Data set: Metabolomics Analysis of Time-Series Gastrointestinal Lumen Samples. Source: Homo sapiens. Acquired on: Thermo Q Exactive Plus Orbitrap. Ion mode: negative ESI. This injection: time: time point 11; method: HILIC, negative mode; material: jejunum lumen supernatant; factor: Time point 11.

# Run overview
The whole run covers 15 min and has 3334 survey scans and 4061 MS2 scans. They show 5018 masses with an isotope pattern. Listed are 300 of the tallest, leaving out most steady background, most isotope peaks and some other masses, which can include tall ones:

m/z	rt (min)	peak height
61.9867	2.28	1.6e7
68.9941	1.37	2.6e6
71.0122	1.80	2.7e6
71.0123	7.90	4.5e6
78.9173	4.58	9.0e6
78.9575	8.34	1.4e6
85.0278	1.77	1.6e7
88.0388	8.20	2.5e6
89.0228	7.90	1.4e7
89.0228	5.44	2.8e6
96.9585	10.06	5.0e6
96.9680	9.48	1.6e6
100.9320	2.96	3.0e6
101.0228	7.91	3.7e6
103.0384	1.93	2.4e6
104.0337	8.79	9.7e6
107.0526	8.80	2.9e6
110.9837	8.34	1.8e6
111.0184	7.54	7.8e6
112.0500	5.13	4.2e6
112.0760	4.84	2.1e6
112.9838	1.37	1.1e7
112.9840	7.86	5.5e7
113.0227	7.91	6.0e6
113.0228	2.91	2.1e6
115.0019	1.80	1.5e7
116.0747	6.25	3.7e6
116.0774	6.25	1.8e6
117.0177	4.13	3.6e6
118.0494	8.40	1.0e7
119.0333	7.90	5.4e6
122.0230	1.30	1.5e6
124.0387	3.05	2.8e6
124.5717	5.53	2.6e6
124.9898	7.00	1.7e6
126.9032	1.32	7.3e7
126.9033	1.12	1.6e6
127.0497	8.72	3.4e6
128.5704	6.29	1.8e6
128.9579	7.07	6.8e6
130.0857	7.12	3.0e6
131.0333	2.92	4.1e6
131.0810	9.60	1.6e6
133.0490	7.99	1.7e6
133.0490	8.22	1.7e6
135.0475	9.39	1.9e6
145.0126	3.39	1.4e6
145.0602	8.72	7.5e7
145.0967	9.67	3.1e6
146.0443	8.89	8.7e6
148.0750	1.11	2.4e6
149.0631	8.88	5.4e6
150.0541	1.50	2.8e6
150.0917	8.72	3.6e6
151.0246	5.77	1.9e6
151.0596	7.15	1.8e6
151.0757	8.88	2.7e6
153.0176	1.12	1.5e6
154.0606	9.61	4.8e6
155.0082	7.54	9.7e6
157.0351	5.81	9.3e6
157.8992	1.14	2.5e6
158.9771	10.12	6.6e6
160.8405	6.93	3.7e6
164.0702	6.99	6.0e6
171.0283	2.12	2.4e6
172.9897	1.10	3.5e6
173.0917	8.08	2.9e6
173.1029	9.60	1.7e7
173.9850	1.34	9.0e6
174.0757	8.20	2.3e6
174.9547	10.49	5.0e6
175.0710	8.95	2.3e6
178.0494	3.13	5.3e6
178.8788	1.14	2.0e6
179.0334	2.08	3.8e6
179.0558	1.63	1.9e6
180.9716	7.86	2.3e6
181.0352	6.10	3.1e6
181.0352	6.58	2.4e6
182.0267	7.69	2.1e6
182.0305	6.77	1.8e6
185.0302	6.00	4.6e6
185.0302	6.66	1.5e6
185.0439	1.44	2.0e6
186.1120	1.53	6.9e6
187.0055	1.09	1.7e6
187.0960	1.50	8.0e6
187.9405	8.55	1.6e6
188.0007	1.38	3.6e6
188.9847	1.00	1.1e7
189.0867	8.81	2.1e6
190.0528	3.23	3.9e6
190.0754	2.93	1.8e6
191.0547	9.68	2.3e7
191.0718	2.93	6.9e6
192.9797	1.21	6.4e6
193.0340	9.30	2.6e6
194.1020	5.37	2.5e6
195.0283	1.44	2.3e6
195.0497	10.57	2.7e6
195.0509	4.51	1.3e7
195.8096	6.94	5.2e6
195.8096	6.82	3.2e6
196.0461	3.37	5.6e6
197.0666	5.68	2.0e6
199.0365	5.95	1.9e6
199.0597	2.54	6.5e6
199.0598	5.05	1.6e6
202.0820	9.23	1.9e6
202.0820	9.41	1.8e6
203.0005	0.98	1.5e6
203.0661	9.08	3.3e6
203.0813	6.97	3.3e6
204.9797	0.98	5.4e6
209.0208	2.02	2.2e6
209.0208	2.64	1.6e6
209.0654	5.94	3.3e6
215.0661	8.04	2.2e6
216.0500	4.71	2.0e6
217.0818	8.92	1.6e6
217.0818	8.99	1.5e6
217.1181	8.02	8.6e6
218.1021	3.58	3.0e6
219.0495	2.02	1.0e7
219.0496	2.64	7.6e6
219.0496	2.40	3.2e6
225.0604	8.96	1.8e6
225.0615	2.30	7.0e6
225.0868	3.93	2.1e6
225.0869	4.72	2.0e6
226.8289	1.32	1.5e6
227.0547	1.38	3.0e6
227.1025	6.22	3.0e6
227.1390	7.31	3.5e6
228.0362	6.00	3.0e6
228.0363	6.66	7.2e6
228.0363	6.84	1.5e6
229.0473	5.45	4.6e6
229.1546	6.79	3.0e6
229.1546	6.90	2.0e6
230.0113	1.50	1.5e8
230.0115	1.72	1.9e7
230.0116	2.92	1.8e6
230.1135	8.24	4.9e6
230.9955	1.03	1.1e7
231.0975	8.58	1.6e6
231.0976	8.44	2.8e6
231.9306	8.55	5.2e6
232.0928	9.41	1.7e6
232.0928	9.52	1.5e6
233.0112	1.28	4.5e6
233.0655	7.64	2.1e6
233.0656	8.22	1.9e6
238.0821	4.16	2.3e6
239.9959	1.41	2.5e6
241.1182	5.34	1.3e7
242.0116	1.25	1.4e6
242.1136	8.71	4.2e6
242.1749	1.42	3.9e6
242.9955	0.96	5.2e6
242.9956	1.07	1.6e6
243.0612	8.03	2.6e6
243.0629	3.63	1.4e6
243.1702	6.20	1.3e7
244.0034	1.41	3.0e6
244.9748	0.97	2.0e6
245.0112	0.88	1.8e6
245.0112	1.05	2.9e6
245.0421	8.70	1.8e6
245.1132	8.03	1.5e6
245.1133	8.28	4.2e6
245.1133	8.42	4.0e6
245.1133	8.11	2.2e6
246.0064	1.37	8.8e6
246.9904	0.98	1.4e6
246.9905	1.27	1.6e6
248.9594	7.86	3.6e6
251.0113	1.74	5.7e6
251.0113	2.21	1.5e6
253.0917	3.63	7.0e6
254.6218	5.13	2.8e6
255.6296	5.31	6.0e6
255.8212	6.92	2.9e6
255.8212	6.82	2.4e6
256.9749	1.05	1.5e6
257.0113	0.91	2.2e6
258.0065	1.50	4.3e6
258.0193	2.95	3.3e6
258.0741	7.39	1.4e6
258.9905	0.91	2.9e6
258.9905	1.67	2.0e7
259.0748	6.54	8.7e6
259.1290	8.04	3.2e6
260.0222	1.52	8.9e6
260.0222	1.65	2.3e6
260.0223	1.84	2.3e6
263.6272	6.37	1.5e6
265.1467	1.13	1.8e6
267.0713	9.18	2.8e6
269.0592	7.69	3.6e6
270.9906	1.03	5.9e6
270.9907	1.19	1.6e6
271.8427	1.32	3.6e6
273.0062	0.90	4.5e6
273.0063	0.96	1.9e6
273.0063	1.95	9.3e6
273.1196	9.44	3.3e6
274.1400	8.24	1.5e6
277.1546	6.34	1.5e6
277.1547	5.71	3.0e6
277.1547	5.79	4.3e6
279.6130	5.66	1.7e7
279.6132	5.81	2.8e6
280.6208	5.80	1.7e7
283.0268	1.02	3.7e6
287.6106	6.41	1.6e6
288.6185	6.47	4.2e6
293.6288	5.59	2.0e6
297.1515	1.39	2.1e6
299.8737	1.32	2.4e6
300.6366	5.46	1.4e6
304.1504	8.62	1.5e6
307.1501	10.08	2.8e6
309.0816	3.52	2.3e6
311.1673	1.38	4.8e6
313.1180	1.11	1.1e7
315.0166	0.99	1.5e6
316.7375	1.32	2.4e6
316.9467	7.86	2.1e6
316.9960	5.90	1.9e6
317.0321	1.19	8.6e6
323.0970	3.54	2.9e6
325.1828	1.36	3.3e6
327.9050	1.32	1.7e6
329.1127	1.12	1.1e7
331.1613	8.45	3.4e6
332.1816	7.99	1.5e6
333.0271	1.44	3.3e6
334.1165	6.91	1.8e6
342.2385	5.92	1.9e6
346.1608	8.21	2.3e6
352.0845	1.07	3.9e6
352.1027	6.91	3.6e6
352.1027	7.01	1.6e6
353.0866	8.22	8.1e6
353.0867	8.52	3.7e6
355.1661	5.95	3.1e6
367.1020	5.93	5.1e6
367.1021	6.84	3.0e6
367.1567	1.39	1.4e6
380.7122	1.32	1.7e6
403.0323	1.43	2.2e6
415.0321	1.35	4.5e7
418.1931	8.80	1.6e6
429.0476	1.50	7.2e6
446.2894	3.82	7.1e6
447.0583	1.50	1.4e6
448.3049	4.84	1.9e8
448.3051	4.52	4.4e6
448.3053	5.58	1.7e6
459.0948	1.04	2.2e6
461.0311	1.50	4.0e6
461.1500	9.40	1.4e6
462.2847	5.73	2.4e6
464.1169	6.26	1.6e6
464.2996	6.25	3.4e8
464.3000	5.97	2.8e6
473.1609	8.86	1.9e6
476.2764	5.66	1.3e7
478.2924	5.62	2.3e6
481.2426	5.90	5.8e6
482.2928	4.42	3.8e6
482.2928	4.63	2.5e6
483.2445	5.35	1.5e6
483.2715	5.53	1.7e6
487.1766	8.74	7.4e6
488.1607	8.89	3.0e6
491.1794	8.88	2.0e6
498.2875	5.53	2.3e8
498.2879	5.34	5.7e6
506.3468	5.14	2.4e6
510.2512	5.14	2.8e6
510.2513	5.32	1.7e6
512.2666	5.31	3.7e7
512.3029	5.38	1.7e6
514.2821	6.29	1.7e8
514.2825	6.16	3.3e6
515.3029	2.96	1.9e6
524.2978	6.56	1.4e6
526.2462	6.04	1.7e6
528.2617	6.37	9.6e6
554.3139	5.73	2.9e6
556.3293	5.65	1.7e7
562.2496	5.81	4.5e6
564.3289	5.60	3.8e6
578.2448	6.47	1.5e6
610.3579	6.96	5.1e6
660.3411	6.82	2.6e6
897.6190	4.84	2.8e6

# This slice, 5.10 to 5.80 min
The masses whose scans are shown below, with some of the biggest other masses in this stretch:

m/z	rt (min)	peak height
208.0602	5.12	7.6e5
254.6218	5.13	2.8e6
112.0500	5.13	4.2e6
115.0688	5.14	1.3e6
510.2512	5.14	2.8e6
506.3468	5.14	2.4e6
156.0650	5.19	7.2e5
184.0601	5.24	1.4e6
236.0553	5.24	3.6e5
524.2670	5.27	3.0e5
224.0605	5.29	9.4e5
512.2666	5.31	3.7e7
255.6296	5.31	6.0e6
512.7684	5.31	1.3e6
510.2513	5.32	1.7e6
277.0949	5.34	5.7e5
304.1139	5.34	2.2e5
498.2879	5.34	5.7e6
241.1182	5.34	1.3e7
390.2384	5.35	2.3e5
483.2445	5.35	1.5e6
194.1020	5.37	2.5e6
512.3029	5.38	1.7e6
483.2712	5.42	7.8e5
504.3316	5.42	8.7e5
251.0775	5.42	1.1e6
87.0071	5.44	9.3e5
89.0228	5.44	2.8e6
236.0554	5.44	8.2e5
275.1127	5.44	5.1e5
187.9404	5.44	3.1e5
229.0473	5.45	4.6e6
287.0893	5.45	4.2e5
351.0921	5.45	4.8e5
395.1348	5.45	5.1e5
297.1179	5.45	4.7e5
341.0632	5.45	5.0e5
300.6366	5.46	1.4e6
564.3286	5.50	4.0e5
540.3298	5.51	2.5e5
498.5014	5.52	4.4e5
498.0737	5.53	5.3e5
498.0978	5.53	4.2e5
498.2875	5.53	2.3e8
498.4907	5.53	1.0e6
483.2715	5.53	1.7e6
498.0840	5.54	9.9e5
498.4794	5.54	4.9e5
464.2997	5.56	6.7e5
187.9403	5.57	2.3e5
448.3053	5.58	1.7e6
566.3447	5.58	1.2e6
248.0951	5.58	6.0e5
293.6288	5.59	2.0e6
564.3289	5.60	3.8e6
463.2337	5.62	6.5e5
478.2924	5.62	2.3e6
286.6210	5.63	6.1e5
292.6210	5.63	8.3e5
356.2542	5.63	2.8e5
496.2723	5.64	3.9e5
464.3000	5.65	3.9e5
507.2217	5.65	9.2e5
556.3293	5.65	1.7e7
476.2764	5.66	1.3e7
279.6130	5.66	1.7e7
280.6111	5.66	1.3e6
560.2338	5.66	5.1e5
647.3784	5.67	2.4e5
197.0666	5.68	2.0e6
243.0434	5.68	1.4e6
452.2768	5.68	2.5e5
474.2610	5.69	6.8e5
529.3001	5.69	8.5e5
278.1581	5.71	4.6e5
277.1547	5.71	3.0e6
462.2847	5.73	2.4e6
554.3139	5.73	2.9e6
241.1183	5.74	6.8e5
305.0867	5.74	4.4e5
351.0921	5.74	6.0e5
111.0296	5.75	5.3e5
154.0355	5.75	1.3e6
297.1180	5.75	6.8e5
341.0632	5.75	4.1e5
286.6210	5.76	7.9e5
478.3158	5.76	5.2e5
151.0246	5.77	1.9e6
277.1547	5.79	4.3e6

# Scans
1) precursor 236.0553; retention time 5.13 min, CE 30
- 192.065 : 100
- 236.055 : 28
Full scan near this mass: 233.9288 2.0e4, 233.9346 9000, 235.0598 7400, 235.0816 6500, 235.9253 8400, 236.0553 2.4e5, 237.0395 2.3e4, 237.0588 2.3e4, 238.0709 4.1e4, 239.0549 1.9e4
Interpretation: The ion is C11H10NO5-. (p = 1.00).
Peak formulas, by exact mass:
- 236.055 = C11H10NO5- (precursor)
- 192.065 = C10H10NO3- (loss of CO2)

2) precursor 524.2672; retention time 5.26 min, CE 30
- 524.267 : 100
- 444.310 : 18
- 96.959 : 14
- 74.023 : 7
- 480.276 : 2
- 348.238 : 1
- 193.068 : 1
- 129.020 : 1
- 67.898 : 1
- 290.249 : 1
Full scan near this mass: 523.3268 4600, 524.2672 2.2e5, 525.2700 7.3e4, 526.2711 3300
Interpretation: Best ion formula, uncertain: C27H42NO7S-. (p = 0.68).
Peak formulas, by exact mass:
- 524.267 = C27H42NO7S- (precursor)
- 480.276 = C26H42NO5S- (loss of CO2)
- 444.310 = C27H42NO4- (loss of SO3)
- 348.238 = C17H34NO6-
- 290.249 = C16H36NOS-
- 193.068 = C11H13OS-
- 96.959 = HO4S-
- 74.023 = C2H4NO2-

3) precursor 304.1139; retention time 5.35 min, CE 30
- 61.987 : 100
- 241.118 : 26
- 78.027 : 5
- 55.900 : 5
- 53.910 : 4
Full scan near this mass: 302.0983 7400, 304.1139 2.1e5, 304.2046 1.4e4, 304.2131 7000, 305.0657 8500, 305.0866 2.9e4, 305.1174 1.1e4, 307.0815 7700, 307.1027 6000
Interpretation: Best ion formula, uncertain: C11H18N3O7-. A better scan would help confirm this. (p = 0.69)

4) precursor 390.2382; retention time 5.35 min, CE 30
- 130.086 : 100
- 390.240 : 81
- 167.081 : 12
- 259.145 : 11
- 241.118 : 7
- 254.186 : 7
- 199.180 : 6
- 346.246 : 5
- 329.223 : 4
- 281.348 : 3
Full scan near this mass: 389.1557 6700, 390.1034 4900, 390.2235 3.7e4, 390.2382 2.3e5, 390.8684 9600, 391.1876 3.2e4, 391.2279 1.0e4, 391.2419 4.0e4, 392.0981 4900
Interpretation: Tentative formulas, best first: C21H32N3O4-, score 0.56; C19H37NO5P-, score 0.27. Top candidate: [M-H]- of C21H33N3O4. Under C21H32N3O4-: assigned ions: 346.246 C20H32N3O2-, 259.145 C20H19-, 254.186 C13H24N3O2-, 241.118 C11H17N2O4-, 199.180 C11H23N2O-, 167.081 C8H11N2O2-, 130.086 C6H12NO2-. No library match.

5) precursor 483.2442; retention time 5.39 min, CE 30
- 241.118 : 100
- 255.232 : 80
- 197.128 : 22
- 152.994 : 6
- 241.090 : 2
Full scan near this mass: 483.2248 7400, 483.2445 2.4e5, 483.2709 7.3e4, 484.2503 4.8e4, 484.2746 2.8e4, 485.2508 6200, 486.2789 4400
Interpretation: Best ion formula, uncertain: C22H35N4O8-. (p = 0.60).
Peak formulas, by exact mass:
- 255.232 = C16H31O2-
- 241.118 = C11H17N2O4-
- 197.128 = C10H17N2O2-

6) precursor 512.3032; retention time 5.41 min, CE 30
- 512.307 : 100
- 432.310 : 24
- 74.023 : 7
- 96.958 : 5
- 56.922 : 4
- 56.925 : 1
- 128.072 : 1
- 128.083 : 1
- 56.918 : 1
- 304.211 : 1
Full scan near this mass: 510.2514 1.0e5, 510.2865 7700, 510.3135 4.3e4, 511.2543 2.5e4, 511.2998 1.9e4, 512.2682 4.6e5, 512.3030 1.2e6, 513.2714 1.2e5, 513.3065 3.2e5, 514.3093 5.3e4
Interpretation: Tentative formulas, best first: C27H46NO6S-, score 0.53. Top candidate: [M-H]- of C27H47NO6S. Under C27H46NO6S-: peaks explained: 96.958 HO4S-, 74.023 C2H4NO2-. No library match.

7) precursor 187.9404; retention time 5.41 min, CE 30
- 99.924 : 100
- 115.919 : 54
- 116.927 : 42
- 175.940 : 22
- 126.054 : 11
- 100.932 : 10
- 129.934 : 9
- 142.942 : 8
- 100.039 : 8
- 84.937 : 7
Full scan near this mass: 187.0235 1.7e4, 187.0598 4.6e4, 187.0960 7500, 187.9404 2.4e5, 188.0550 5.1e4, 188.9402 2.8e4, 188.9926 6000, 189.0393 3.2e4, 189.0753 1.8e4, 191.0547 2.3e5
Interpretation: Reads as inorganic or metal-containing ion. (p = 0.80)

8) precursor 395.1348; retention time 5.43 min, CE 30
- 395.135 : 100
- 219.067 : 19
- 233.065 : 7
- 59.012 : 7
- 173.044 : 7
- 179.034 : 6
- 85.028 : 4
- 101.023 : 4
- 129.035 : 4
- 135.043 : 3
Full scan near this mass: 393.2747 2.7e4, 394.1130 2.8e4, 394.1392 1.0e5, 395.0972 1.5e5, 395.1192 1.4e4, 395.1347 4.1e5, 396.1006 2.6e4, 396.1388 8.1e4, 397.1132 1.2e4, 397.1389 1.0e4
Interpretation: Small ions: 59.012 C2H3O2-. Tentative formulas, best first: C20H19N4O5-, score 0.35; C16H27O9S-, score 0.12. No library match.

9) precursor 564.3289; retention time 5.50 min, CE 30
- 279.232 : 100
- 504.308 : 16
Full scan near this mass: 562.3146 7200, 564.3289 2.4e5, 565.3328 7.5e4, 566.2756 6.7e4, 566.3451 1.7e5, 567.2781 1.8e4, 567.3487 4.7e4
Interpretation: Ion C27H51NO9P-, likely [M+HCOO]- of C26H50NO7P; structure open. (p = 1.00). Class: Glycerophospholipids.
Peak formulas, by exact mass:
- 504.308 = C25H47NO7P- (loss of C2H4O2)
- 279.232 = C18H31O2-

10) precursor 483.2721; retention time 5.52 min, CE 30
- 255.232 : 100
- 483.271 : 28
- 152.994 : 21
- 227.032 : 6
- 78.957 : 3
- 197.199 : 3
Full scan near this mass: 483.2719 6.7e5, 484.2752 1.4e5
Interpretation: Lipid: LPG 16:0 (C22H45O9P, [M-H]-).
Peak formulas, by exact mass:
- 483.271 = C22H44O9P- (precursor)
- 255.232 = C16H31O2-
- 152.994 = C3H6O5P-

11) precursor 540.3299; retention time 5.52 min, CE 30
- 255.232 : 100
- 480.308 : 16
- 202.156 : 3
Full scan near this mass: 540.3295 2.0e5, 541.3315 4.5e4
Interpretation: lysophosphatidylcholine; LPC 16:0; C24H50NO7P; [M+HCOO]-. The spectrum gives chain length, not branching or attachment site.
Peak formulas, by exact mass:
- 480.308 = C23H47NO7P- (loss of C2H4O2)
- 255.232 = C16H31O2-

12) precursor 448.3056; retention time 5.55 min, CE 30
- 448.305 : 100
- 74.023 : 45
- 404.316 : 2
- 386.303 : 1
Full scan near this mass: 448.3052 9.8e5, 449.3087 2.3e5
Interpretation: The ion is C26H42NO5-. (p = 1.00). Class: Steroids and steroid derivatives.
Peak formulas, by exact mass:
- 448.305 = C26H42NO5- (precursor)
- 404.316 = C25H42NO3- (loss of CO2)
- 74.023 = C2H4NO2-

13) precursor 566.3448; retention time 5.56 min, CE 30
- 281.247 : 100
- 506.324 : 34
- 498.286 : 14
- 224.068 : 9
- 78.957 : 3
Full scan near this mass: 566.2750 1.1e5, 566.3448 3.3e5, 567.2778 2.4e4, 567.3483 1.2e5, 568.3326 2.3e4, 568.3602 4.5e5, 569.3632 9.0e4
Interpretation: Fragments are those of a lysophosphatidylcholine. Mass fits LPC 18:1, C26H52NO7P, as [M+HCOO]-.
Peak formulas, by exact mass:
- 506.324 = C25H49NO7P- (loss of C2H4O2)
- 281.247 = C18H33O2-
- 224.068 = C7H15NO5P-

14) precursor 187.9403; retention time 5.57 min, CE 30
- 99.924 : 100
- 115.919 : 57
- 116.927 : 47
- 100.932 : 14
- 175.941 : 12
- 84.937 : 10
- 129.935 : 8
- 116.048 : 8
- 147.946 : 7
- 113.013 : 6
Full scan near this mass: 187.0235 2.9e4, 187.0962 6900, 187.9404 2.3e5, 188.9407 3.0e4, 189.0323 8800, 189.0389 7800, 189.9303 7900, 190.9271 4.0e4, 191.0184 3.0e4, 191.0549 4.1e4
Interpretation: Reads as inorganic or metal-containing ion. (p = 0.80)

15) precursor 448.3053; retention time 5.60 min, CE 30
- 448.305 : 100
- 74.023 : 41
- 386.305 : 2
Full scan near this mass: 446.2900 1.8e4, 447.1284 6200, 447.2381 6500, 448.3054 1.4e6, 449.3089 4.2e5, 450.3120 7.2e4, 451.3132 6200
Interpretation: The ion is C26H42NO5-. (p = 1.00). Class: Steroids and steroid derivatives.
Peak formulas, by exact mass:
- 448.305 = C26H42NO5- (precursor)
- 386.305 = C25H40NO2- (loss of CH2O3)
- 74.023 = C2H4NO2-

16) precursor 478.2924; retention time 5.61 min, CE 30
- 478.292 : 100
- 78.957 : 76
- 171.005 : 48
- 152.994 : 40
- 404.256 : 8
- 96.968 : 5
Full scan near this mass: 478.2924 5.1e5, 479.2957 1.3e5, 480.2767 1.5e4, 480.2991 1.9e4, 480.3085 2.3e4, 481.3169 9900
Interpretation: The ion is C23H45NO7P-. (p = 0.99). Class: Glycerophospholipids.
Peak formulas, by exact mass:
- 478.292 = C23H45NO7P- (precursor)
- 404.256 = C20H39NO5P- (loss of C3H6O2)
- 171.005 = C3H8O6P-
- 152.994 = C3H6O5P-
- 96.968 = H2O4P-
- 78.957 = O3P-

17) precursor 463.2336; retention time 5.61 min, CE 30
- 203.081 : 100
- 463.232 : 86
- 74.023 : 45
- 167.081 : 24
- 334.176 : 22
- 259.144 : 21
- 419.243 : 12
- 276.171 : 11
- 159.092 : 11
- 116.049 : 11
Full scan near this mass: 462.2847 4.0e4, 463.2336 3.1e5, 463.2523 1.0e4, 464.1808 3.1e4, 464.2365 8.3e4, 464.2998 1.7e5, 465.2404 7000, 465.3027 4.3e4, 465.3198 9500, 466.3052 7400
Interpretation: The ion is C26H31N4O4-. (p = 0.99).
Peak formulas, by exact mass:
- 463.232 = C26H31N4O4- (precursor)
- 419.243 = C25H31N4O2- (loss of CO2)
- 259.144 = C15H19N2O2-
- 203.081 = C11H11N2O2-
- 167.081 = C8H11N2O2-
- 159.092 = C10H11N2-
- 116.049 = C8H6N-
- 74.023 = C2H4NO2-

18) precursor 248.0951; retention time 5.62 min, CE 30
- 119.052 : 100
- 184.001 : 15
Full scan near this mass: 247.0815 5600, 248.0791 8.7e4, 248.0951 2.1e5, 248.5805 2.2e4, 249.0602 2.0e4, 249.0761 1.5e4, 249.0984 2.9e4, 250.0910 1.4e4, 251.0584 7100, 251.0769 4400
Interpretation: Ion C10H18NO4S-, likely [M-H]- of C10H19NO4S; structure open. (p = 0.80). Class: Carboxylic acids and derivatives.
Peak formulas, by exact mass:
- 119.052 = C5H11OS-

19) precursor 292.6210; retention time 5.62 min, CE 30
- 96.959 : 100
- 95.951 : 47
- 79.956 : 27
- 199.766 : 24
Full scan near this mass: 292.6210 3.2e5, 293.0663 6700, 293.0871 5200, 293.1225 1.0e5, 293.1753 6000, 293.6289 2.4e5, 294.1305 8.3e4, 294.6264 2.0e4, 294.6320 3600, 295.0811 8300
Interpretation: Reads as multiply charged ion. Another ion of the same compound would help confirm this. (p = 0.90)

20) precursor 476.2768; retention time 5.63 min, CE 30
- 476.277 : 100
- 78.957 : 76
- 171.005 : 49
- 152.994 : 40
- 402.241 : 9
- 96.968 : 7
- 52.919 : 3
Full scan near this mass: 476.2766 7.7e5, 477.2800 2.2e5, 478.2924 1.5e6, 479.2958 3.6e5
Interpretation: The ion is C23H43NO7P-. (p = 0.97). Class: Glycerophospholipids.
Peak formulas, by exact mass:
- 476.277 = C23H43NO7P- (precursor)
- 171.005 = C3H8O6P-
- 152.994 = C3H6O5P-
- 96.968 = H2O4P-
- 78.957 = O3P-

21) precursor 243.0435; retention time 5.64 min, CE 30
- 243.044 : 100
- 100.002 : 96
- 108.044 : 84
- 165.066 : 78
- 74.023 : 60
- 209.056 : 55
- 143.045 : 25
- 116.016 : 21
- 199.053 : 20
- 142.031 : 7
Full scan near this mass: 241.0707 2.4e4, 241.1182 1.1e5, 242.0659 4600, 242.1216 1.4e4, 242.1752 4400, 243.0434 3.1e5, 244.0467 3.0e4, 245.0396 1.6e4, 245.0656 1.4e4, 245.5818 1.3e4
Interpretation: Ion C9H11N2O4S-, likely [M-H]- of C9H12N2O4S; structure open. (p = 0.72). Class: Carboxylic acids and derivatives.
Peak formulas, by exact mass:
- 243.044 = C9H11N2O4S- (precursor)
- 209.056 = C9H9N2O4- (loss of H2S)
- 199.053 = C8H11N2O2S- (loss of CO2)
- 165.066 = C8H9N2O2- (loss of CH2O2S)
- 143.045 = C5H7N2O3- (loss of C4H4OS)
- 142.031 = C6H8NOS-
- 116.016 = C4H6NOS-
- 108.044 = C6H6NO-
- 100.002 = C3H2NO3-
- 74.023 = C2H4NO2-
Structure candidates for C9H12N2O4S [M-H]-, most likely first:
- O=C(O)CNC(=O)C1CSC2CCC(=O)N21 (in silico) 0.20
- something else 0.80

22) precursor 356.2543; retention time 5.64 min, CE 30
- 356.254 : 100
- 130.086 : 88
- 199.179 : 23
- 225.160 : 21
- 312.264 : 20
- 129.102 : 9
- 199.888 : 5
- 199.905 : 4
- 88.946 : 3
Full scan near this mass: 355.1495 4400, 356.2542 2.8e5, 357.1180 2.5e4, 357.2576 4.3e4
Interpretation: The ion is C18H34N3O4-. (p = 1.00).
Peak formulas, by exact mass:
- 356.254 = C18H34N3O4- (precursor)
- 312.264 = C17H34N3O2- (loss of CO2)
- 225.160 = C12H21N2O2-
- 199.179 = C11H23N2O-
- 130.086 = C6H12NO2-
- 129.102 = C6H13N2O-

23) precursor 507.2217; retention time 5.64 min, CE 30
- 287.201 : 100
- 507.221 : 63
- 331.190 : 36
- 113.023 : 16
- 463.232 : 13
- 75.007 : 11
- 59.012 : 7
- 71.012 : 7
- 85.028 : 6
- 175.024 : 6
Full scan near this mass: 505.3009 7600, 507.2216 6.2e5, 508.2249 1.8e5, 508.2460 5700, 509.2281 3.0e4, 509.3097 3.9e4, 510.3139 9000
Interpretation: Ion C26H35O10-, likely [M-H]- of C26H36O10; structure open. (p = 0.98).
Peak formulas, by exact mass:
- 507.221 = C26H35O10- (precursor)
- 463.232 = C25H35O8- (loss of CO2)
- 331.190 = C20H27O4-
- 287.201 = C19H27O2-
- 175.024 = C6H7O6-
- 113.023 = C5H5O3-
- 85.028 = C4H5O2-
- 75.007 = C2H3O3-
- 71.012 = C3H3O2-
- 59.012 = C2H3O2-

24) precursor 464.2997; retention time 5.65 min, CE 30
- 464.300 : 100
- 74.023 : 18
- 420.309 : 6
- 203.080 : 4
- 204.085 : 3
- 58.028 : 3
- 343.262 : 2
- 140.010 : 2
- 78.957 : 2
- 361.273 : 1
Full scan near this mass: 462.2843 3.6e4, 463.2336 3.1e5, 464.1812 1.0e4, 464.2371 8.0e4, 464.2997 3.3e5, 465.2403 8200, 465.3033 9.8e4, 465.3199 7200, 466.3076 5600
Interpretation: Ion C26H42NO6-, likely [M-H]- of C26H43NO6; structure open. (p = 0.92). Class: Steroids and steroid derivatives.
Peak formulas, by exact mass:
- 464.300 = C26H42NO6- (precursor)
- 420.309 = C25H42NO4- (loss of CO2)
- 361.273 = C23H37O3-
- 343.262 = C23H35O2-
- 204.085 = C8H14NO5-
- 74.023 = C2H4NO2-
- 58.028 = C2H4NO-
Structure candidates for C26H43NO6 [M-H]-, most likely first:
- CC(CCC(=O)NCC(=O)O)C1CCC2C3CC(O)C4CC(O)CCC4(C)C3CC(O)C12C 0.07
- CC(CCC(=O)NCC(=O)O)C1CCC2C3(O)CCC4CC(O)CCC4(C)C3CC(O)C12C 0.04
- CC(CC(O)C(=O)NCC(=O)O)C1CCC2C3CCC4CC(O)CCC4(C)C3CC(O)C12C (in silico) 0.04
- CC(CC(O)C(=O)NCC(=O)O)C1CCC2C3C(O)CC4CC(O)CCC4(C)C3CCC12C (in silico) 0.04
- CC12CCC3C(CCC4CCC(O)C(O)C43C)C1CCC2C(CO)CCC(=O)NCC(=O)O 0.03
- something else 0.78

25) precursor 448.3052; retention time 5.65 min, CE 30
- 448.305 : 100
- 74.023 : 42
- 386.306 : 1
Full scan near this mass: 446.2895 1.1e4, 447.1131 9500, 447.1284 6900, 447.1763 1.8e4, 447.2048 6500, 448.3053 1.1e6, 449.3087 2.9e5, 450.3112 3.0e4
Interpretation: The ion is C26H42NO5-. (p = 1.00). Class: Steroids and steroid derivatives.
Peak formulas, by exact mass:
- 448.305 = C26H42NO5- (precursor)
- 74.023 = C2H4NO2-

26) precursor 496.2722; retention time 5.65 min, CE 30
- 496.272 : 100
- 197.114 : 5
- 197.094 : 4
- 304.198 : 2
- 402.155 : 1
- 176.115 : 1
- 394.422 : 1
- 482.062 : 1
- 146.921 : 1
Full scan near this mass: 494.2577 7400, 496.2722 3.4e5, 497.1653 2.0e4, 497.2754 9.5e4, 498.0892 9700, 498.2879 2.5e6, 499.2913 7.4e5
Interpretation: Best ion formula, uncertain: C26H42NO6S-. Another ion of the same compound would help confirm this.

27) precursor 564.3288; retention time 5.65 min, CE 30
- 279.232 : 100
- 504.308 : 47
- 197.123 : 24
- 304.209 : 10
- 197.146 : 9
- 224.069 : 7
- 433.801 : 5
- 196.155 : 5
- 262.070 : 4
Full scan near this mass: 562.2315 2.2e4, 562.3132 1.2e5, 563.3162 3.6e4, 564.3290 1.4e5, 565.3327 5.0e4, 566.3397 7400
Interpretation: [M+HCOO]- of LPC 18:2, C26H50NO7P (rule-based lipid annotation). The chain is known only by its carbons and double bonds.
Peak formulas, by exact mass:
- 504.308 = C25H47NO7P- (loss of C2H4O2)
- 304.209 = C15H30NO5-
- 279.232 = C18H31O2-
- 224.069 = C14H10NO2-

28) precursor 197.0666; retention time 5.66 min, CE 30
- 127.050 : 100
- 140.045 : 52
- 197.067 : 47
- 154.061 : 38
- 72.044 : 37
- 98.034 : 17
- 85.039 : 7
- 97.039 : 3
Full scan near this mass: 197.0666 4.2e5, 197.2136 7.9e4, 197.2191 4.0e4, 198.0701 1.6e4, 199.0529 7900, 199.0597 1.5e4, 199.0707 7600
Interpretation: Level 2: 5-Acetylamino-6-amino-3-methyluracil | C7H10N4O3 | [M-H]- | CC(=O)Nc1c(N)[nH]c(=O)n(C)c1=O. Class: Organic nitrogen compounds / Organonitrogen compounds.
Peak formulas, by exact mass:
- 197.067 = C7H9N4O3- (precursor)
- 154.061 = C6H8N3O2- (loss of HNCO)
- 140.045 = C5H6N3O2- (piece *c1c(N)[nH]c(=O)n(C)c1=O)
- 127.050 = C5H7N2O2- (loss of C2H2N2O)
- 98.034 = C3H4N3O- (loss of C4H5NO2)
- 97.039 = C4H5N2O-
- 85.039 = C3H5N2O-
- 72.044 = C3H6NO-

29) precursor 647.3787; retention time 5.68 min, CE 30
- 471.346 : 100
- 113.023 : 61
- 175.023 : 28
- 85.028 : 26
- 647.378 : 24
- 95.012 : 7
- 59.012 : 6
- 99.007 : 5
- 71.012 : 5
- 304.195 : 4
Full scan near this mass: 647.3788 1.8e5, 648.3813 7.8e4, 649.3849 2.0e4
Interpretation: The ion is C36H55O10-. (p = 1.00).
Peak formulas, by exact mass:
- 647.378 = C36H55O10- (precursor)
- 471.346 = C30H47O4-
- 175.023 = C6H7O6-
- 113.023 = C5H5O3-
- 99.007 = C4H3O3-
- 95.012 = C5H3O2-
- 85.028 = C4H5O2-
- 71.012 = C3H3O2-
- 59.012 = C2H3O2-

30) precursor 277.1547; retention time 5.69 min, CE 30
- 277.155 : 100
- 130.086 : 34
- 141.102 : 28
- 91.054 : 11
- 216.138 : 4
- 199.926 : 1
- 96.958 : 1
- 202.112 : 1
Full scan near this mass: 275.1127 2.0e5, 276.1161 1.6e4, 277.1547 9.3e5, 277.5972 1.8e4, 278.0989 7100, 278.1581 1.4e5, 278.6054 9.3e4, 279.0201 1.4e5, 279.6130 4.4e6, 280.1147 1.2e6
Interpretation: Tentatively H-Phe-Leu-OH, CC(C)CC(NC(=O)C(N)Cc1ccccc1)C(=O)O or a related isomer (C15H22N2O3, [M-H]-). (p = 0.68). Class: Carboxylic acids and derivatives.
Peak formulas, by exact mass:
- 277.155 = C15H21N2O3- (precursor)
- 216.138 = C14H18NO- (loss of CH3NO2)
- 141.102 = C7H13N2O-
- 130.086 = C6H12NO2-
- 91.054 = C7H7-
Structure candidates for C15H22N2O3 [M-H]-, most likely first:
- H-Phe-Leu-OH, CC(C)CC(NC(=O)C(N)Cc1ccccc1)C(=O)O 0.18
- Phenylalanylisoleucine, CCC(C)C(NC(=O)C(N)Cc1ccccc1)C(=O)O 0.12
- something else 0.70

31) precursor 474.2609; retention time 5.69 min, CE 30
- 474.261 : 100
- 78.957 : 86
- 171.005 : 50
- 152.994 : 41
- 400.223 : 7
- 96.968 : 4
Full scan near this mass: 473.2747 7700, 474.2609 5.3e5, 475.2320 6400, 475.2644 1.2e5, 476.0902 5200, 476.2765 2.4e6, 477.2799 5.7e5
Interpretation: Tentative formulas, best first: C23H41NO7P-, score 0.87. Top candidate: [M-H]- of C23H42NO7P. Under C23H41NO7P-: assigned ions: 400.223 C20H35NO5P-, 171.005 C3H8O6P-, 152.994 C3H6O5P-, 96.968 H2O4P-, 78.957 O3P-. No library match.

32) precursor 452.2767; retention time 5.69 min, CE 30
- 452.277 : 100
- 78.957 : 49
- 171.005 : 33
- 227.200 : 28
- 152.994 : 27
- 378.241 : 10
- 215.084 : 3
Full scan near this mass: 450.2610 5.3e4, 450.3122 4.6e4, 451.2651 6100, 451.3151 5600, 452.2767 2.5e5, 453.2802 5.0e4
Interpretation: The ion is C21H43NO7P-. (p = 1.00). Class: Glycerophospholipids.
Peak formulas, by exact mass:
- 452.277 = C21H43NO7P- (precursor)
- 227.200 = C14H27O2-
- 171.005 = C3H8O6P-
- 152.994 = C3H6O5P-
- 78.957 = O3P-

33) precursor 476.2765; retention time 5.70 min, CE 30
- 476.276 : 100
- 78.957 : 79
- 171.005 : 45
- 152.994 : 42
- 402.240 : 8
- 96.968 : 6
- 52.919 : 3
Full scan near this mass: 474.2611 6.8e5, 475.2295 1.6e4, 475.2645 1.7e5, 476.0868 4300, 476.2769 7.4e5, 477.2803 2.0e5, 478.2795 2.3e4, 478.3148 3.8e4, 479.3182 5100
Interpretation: The ion is C23H43NO7P-. (p = 0.97). Class: Glycerophospholipids.
Peak formulas, by exact mass:
- 476.276 = C23H43NO7P- (precursor)
- 402.240 = C20H37NO5P- (loss of C3H6O2)
- 171.005 = C3H8O6P-
- 152.994 = C3H6O5P-
- 96.968 = H2O4P-
- 78.957 = O3P-

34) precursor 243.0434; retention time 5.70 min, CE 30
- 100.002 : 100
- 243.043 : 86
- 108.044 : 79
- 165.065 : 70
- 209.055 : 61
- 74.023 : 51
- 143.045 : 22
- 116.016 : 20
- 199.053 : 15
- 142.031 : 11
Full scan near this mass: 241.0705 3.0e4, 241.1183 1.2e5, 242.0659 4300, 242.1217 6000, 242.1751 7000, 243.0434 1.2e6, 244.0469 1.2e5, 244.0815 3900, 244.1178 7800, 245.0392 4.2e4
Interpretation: Ion C9H11N2O4S-, likely [M-H]- of C9H12N2O4S; structure open. (p = 0.72). Class: Carboxylic acids and derivatives.
Peak formulas, by exact mass:
- 243.043 = C9H11N2O4S- (precursor)
- 209.055 = C9H9N2O4- (loss of H2S)
- 199.053 = C8H11N2O2S- (loss of CO2)
- 165.065 = C8H9N2O2- (loss of CH2O2S)
- 143.045 = C5H7N2O3- (loss of C4H4OS)
- 142.031 = C6H8NOS-
- 116.016 = C4H6NOS-
- 108.044 = C6H6NO-
- 100.002 = C3H2NO3-
- 74.023 = C2H4NO2-
Structure candidates for C9H12N2O4S [M-H]-, most likely first:
- O=C(O)CNC(=O)C1CSC2CCC(=O)N21 (in silico) 0.20
- something else 0.80

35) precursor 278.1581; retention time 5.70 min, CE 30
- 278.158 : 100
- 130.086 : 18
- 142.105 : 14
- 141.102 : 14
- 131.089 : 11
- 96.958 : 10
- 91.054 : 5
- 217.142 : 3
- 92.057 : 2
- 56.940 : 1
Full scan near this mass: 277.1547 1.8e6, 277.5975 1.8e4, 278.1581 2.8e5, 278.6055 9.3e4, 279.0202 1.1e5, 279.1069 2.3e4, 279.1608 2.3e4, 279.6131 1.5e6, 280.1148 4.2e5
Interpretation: The ion is C15H21N2O3-. The selected precursor is its M+1 isotope peak.

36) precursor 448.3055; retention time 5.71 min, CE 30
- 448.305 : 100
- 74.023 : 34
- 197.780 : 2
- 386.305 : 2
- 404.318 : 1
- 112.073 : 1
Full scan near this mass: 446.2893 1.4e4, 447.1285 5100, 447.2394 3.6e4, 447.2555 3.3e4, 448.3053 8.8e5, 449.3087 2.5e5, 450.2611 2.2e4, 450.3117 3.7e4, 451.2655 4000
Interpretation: The ion is C26H42NO5-. (p = 1.00). Class: Steroids and steroid derivatives.
Peak formulas, by exact mass:
- 448.305 = C26H42NO5- (precursor)
- 386.305 = C25H40NO2- (loss of CH2O3)
- 74.023 = C2H4NO2-

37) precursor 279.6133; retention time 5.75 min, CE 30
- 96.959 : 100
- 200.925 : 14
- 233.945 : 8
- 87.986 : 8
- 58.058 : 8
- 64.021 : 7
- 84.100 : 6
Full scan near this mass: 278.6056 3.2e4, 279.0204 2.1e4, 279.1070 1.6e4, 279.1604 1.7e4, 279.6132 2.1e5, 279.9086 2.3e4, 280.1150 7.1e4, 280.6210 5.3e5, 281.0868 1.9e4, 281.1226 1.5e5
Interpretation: Reads as multiply charged ion. Another ion of the same compound would help confirm this. (p = 0.90)

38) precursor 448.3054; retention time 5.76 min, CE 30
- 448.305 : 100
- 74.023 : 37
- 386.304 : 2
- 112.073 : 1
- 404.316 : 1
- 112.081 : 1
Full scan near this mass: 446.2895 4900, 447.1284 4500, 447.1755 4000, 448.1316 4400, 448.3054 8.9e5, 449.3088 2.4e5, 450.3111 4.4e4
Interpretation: The ion is C26H42NO5-. (p = 1.00). Class: Steroids and steroid derivatives.
Peak formulas, by exact mass:
- 448.305 = C26H42NO5- (precursor)
- 386.304 = C25H40NO2- (loss of CH2O3)
- 74.023 = C2H4NO2-

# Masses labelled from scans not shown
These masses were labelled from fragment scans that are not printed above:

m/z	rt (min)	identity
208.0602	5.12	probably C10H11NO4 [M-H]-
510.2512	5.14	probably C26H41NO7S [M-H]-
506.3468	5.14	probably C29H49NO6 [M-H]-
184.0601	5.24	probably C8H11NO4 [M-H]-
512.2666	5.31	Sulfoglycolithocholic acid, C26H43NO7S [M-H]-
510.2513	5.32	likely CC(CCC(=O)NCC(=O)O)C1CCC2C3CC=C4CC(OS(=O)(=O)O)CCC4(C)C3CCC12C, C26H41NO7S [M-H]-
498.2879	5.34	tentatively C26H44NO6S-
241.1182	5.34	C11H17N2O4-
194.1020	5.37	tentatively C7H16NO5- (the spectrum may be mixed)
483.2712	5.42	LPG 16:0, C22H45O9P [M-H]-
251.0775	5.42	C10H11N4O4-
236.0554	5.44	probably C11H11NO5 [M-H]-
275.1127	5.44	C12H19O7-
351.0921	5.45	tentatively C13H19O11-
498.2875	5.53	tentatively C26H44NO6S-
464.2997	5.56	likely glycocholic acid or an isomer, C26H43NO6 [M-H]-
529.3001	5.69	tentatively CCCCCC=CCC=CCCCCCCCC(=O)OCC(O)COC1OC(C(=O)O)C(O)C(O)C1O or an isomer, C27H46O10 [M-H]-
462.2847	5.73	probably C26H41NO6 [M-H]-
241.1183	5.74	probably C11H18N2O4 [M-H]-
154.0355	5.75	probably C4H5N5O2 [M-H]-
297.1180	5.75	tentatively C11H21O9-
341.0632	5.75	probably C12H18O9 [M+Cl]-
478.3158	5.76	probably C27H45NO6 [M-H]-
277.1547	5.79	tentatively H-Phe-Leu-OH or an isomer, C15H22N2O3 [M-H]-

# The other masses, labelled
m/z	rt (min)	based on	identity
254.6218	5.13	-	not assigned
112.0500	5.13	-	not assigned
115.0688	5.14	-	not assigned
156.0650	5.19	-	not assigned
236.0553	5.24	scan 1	C11H10NO5-
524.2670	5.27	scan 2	tentatively C27H42NO7S-
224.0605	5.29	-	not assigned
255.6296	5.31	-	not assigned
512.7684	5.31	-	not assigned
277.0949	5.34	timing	probably [M+Cl]- of the molecule that gives 241.1182 (C11H18N2O4)
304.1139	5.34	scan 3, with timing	probably [M+NO3]- of the molecule that gives 241.1182 (C11H18N2O4)
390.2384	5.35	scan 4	not assigned
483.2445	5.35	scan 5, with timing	probably [2M-H]- of the molecule that gives 241.1182 (C11H18N2O4)
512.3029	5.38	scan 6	not assigned
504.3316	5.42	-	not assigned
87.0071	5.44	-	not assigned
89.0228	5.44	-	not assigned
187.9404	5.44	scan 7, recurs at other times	probably an inorganic or metal-containing ion (perhaps background, or a peak's tail)
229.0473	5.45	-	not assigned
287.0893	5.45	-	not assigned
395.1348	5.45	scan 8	not assigned
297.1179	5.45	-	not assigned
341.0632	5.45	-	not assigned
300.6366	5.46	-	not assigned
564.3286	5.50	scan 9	probably C26H50NO7P [M+HCOO]-
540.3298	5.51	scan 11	LPC 16:0, C24H50NO7P [M+HCOO]-
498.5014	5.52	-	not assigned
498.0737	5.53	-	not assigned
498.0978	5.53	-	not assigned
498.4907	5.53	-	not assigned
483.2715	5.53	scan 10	LPG 16:0, C22H45O9P [M-H]-
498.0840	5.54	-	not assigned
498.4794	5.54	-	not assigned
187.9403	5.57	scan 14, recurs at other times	probably an inorganic or metal-containing ion (perhaps background, or a peak's tail)
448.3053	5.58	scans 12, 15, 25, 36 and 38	C26H42NO5-
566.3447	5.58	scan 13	LPC 18:1, C26H52NO7P [M+HCOO]-
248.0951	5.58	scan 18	probably C10H19NO4S [M-H]-
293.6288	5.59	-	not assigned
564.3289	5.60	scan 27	LPC 18:2, C26H50NO7P [M+HCOO]-
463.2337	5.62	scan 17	C26H31N4O4-
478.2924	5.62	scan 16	C23H45NO7P-
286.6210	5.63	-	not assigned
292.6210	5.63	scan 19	probably a multiply charged ion
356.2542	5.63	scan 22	C18H34N3O4-
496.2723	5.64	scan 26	tentatively C26H42NO6S-
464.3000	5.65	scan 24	probably C26H43NO6 [M-H]-
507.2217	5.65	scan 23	probably C26H36O10 [M-H]-
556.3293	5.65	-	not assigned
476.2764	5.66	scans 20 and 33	C23H43NO7P-
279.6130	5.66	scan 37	probably a multiply charged ion
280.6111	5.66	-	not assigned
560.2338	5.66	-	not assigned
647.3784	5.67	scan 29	C36H55O10-
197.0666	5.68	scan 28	putatively 5-Acetylamino-6-amino-3-methyluracil, C7H10N4O3 [M-H]-
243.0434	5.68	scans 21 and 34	probably C9H12N2O4S [M-H]-
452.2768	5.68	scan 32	C21H43NO7P-
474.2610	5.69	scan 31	not assigned
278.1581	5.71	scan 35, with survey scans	probably an isotope peak of 277.1547
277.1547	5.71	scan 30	tentatively H-Phe-Leu-OH or an isomer, C15H22N2O3 [M-H]-
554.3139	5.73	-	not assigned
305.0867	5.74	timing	probably [M-H]- of the molecule that gives 341.0632 (C12H18O9)
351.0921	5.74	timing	probably [M+HCOO]- of the molecule that gives 341.0632 (C12H18O9)
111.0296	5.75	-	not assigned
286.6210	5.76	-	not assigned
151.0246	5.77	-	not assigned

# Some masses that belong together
- At 5.34 min, 4 masses probably come from one molecule, C11H18N2O4: 241.1182 [M-H]-, 277.0949 [M+Cl]-, 304.1139 [M+NO3]- and 483.2445 [2M-H]-.
- At 5.75 min, 3 masses probably come from one molecule, C12H18O9: 341.0632 [M+Cl]-, 305.0867 [M-H]- and 351.0921 [M+HCOO]-.